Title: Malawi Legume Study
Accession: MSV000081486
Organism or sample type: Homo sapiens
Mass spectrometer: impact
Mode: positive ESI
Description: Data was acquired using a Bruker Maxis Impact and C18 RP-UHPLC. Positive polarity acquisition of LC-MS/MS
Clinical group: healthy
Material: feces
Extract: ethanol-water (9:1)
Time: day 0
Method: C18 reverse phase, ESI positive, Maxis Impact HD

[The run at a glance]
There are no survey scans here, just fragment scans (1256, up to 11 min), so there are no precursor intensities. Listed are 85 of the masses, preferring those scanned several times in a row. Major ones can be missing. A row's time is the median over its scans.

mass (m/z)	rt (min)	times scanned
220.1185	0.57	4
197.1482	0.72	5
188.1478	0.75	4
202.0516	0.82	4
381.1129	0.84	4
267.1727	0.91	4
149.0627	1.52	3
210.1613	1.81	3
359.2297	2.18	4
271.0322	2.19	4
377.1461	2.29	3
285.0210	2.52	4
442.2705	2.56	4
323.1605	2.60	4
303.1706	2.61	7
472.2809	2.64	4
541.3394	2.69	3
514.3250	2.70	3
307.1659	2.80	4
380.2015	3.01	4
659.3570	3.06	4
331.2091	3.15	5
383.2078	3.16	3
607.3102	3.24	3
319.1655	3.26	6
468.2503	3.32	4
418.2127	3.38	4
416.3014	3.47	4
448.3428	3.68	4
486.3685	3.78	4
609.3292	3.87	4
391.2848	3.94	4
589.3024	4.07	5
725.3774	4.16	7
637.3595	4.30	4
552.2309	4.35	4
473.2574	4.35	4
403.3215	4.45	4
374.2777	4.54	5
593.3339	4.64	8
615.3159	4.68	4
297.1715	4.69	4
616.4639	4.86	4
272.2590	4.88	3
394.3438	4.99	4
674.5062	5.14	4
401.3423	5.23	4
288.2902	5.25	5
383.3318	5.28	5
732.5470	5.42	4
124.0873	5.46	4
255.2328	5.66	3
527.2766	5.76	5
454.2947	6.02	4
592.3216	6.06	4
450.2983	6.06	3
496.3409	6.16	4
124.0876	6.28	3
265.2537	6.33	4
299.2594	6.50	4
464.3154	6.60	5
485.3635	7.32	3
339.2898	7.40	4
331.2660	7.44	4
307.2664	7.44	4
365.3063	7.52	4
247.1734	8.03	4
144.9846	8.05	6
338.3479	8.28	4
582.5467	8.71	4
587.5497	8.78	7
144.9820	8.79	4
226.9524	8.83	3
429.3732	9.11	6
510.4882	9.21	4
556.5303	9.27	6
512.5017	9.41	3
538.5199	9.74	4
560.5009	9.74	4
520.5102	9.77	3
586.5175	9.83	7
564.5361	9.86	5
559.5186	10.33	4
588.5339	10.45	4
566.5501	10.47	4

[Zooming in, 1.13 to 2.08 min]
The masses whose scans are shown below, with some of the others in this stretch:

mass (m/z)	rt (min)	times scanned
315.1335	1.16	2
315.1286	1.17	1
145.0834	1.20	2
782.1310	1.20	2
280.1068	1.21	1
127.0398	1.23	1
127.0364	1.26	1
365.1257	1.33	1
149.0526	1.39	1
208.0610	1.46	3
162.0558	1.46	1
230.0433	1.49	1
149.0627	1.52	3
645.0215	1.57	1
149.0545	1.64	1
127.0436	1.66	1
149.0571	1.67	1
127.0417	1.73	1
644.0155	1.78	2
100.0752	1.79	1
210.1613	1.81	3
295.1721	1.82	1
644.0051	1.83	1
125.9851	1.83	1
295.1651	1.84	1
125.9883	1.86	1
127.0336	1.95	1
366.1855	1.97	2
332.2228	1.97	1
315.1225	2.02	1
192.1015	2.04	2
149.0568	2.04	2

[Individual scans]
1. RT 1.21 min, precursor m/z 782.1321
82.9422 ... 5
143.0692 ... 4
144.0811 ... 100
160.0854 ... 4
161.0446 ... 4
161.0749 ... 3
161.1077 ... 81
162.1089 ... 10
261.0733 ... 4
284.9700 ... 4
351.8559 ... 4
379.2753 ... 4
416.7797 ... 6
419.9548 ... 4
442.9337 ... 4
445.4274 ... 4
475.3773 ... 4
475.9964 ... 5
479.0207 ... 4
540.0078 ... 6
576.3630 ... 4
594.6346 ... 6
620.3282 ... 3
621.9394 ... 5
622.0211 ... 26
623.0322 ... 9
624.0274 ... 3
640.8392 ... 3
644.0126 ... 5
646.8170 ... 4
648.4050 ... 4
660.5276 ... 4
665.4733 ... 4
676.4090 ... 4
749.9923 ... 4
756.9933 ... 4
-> By mass alone: 161.1077 C10H13N2+, 144.0811 C10H10N+. No formula scored well. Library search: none.

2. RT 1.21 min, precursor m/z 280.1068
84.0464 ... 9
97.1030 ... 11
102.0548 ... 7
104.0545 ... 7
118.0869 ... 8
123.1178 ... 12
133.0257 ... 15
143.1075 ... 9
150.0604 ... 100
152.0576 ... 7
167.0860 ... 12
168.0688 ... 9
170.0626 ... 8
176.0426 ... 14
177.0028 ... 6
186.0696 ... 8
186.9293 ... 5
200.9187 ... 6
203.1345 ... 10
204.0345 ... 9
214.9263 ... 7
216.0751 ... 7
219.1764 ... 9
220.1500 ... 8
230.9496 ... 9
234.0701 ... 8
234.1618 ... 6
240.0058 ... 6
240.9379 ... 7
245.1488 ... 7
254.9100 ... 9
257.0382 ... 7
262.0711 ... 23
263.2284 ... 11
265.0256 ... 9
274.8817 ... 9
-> By mass alone: 143.1075 C8H15O2+, 118.0869 C5H12NO2+, 102.0548 C4H8NO2+. No formula scored well. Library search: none.

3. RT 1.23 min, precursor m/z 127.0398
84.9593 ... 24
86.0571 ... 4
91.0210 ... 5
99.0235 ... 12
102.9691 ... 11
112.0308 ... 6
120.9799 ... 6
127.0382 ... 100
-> Ion formula C6H7O3+; adduct and structure open. This scan alone may not settle the call.

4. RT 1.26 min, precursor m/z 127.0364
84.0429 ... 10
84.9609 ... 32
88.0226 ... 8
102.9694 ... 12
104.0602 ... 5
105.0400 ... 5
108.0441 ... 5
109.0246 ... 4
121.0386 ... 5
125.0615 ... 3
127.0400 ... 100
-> Reads as inorganic or metal-containing ion. This scan alone may not settle the call.

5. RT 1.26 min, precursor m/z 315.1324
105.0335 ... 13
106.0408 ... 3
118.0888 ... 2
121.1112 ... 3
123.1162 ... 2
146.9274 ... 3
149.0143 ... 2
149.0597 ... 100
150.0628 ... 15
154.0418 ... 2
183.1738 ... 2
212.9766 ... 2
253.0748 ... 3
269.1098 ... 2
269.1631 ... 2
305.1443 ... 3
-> Ranked ion formulas (unconfirmed): C17H19N2O4+, score 0.15. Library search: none.

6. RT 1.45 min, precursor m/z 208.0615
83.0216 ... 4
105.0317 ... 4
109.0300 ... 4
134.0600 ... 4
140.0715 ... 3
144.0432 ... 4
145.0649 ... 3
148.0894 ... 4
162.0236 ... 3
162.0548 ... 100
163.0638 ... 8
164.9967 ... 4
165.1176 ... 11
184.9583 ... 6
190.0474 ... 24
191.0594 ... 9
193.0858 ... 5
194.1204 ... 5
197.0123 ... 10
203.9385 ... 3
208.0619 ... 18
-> Likely formula C10H9NO4 ([M+H]+, ion C10H10NO4+). This scan alone may not settle the call.
Annotated peaks: 134.0600 C8H8NO+ (C2H2O3 lost) | 162.0548 C9H8NO2+ (CH2O2 lost) | 208.0619 C10H10NO4+ (precursor)

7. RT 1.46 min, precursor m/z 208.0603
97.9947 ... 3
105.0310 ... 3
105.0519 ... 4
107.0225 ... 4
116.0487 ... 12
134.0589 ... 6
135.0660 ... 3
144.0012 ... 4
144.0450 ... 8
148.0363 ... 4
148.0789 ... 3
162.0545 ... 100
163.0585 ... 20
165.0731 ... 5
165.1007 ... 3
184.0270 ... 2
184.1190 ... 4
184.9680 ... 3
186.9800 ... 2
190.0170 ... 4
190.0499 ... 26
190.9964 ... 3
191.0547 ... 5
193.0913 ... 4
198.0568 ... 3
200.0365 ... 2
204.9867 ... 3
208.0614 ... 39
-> Best ion formula, uncertain: C10H10NO4+. This scan alone may not settle the call.
Annotated peaks: 116.0487 C8H6N+ (C2H4O4 lost) | 144.0450 C9H6NO+ (CH2O2 + H2O lost) | 162.0545 C9H8NO2+ (CH2O2 lost) | 190.0499 C10H8NO3+ (H2O lost) | 208.0614 C10H10NO4+ (precursor)

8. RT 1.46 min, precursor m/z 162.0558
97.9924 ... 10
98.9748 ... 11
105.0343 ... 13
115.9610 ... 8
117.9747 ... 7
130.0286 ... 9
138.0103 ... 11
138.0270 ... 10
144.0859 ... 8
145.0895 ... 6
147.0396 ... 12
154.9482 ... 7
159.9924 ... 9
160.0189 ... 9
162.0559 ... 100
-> Best ion formula, uncertain: C9H8NO2+. This scan alone may not settle the call.

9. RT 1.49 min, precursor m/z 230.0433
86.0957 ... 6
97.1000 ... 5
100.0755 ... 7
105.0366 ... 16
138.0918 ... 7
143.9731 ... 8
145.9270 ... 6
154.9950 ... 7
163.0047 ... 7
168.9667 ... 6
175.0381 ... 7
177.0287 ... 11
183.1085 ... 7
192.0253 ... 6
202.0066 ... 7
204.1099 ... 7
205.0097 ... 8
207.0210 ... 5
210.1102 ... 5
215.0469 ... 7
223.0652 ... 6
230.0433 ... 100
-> Appears at about the same time as scan 6, and together they fit one molecule, C10H9NO4, as [M+H]+ there and [M+Na]+ here. So this ion is probably C10H9NNaO4+.

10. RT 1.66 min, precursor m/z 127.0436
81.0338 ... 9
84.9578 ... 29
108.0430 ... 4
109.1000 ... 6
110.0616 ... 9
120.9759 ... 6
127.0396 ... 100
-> Reads as inorganic or metal-containing ion. This scan alone may not settle the call.

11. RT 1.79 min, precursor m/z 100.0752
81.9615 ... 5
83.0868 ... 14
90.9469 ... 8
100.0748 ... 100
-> Best ion formula, uncertain: C5H10NO+. This scan alone may not settle the call.

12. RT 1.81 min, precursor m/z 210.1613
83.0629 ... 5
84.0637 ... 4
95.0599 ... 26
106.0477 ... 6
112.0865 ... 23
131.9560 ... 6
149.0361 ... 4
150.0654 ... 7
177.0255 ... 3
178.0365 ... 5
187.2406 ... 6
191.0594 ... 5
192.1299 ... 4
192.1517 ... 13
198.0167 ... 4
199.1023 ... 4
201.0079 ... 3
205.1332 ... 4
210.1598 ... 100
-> Ion formula C11H20N3O+; adduct and structure open. This scan alone may not settle the call.

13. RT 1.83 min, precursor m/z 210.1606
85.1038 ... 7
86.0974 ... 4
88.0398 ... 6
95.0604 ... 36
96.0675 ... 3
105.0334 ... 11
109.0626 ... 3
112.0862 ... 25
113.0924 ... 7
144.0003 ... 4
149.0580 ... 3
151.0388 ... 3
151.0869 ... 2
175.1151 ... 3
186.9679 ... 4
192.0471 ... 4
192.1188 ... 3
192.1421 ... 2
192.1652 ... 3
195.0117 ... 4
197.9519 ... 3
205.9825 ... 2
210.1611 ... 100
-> Likely formula C11H19N3O ([M+H]+, ion C11H20N3O+).
Annotated peaks: 86.0974 C5H12N+ | 95.0604 C5H7N2+ | 105.0334 C7H5O+ | 112.0862 C5H10N3+ (C6H10O lost) | 151.0869 C8H11N2O+ (C3H9N lost) | 210.1611 C11H20N3O+ (precursor)
Possible structures for C11H19N3O [M+H]+ (probability): histamine-C6:0, CCCCCC(=O)NCCc1ncc[nH]1: 16% | N-[2-(1H-imidazol-2-yl)ethyl]-4-methylpentanamide, CC(C)CCC(=O)NCCc1ncc[nH]1: 15% | not listed: 69%

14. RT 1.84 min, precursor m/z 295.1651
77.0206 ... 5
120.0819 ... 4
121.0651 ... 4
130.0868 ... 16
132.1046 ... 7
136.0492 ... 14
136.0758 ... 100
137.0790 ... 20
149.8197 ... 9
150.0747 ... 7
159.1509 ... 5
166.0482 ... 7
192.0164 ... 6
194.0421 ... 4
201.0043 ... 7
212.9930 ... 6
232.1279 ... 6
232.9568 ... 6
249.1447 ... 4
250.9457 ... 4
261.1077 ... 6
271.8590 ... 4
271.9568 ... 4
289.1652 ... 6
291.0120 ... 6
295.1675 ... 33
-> Tentatively H-Tyr-Ile-OH, CCC(C)C(NC(=O)C(N)Cc1ccc(O)cc1)C(=O)O or a related isomer (C15H22N2O4, [M+H]+).
Annotated peaks: 121.0651 C8H9O+ | 130.0868 C6H12NO2+ | 136.0758 C8H10NO+ | 295.1675 C15H23N2O4+ (precursor)

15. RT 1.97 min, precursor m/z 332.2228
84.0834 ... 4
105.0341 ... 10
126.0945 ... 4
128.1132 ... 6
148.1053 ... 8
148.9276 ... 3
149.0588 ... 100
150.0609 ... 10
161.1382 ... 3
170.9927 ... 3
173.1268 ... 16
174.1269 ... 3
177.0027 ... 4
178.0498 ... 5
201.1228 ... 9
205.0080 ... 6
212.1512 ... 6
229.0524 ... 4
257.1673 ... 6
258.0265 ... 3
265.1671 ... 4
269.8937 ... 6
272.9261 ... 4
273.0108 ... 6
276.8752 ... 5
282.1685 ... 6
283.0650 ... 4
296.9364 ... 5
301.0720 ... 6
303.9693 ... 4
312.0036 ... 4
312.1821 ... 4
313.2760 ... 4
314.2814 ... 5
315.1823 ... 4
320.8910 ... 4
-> Best ion formula, uncertain: C20H30NO3+.

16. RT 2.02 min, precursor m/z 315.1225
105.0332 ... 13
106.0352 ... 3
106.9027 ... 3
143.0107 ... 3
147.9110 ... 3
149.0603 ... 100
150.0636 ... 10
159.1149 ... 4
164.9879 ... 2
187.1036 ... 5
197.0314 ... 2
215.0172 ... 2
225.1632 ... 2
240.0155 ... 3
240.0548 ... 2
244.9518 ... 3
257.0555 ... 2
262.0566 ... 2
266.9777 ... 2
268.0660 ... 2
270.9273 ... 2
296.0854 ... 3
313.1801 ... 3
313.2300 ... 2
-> [M+H]+ of C18H18O5, probably Diethylene glycol dibenzoate, O=C(OCCOCCOC(=O)c1ccccc1)c1ccccc1. This scan alone may not settle the call.
Annotated peaks: 105.0332 C7H5O+ benzoyl | 149.0603 C9H9O2+
Possible structures for C18H18O5 [M+H]+ (probability): Diethylene glycol dibenzoate, O=C(OCCOCCOC(=O)c1ccccc1)c1ccccc1: 83% | not listed: 17%

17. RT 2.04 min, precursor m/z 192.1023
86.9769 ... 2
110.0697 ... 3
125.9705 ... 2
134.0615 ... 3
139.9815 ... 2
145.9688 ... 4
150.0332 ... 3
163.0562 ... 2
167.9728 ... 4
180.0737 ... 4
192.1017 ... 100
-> Best ion formula, uncertain: C11H14NO2+. This scan alone may not settle the call.

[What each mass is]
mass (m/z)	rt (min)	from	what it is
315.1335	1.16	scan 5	no label
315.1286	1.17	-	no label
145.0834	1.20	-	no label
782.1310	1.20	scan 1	no label
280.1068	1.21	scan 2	no label
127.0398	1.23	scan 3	probably C6H7O3+
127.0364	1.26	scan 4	probably an inorganic or metal-containing ion
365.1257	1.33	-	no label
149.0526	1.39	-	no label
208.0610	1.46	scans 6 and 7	probably C10H9NO4 [M+H]+
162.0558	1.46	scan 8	tentatively C9H8NO2+
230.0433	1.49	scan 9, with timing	probably [M+Na]+ of the molecule that gives 208.0610 (C10H9NO4)
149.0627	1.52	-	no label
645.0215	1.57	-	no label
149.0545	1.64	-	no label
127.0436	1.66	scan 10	probably an inorganic or metal-containing ion
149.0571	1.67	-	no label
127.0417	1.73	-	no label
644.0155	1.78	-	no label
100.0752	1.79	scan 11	tentatively C5H10NO+
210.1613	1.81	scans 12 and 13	probably C11H19N3O [M+H]+
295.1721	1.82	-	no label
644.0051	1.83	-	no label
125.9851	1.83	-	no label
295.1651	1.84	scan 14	tentatively H-Tyr-Ile-OH or an isomer, C15H22N2O4 [M+H]+
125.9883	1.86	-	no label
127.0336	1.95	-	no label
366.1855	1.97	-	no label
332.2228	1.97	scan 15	tentatively C20H30NO3+
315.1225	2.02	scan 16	likely Diethylene glycol dibenzoate, C18H18O5 [M+H]+, usually a lab contaminant
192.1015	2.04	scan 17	tentatively C11H14NO2+
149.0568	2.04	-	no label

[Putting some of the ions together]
- At 1.46 min, 2 masses probably come from one molecule, C10H9NO4: 208.0610 [M+H]+ and 230.0433 [M+Na]+.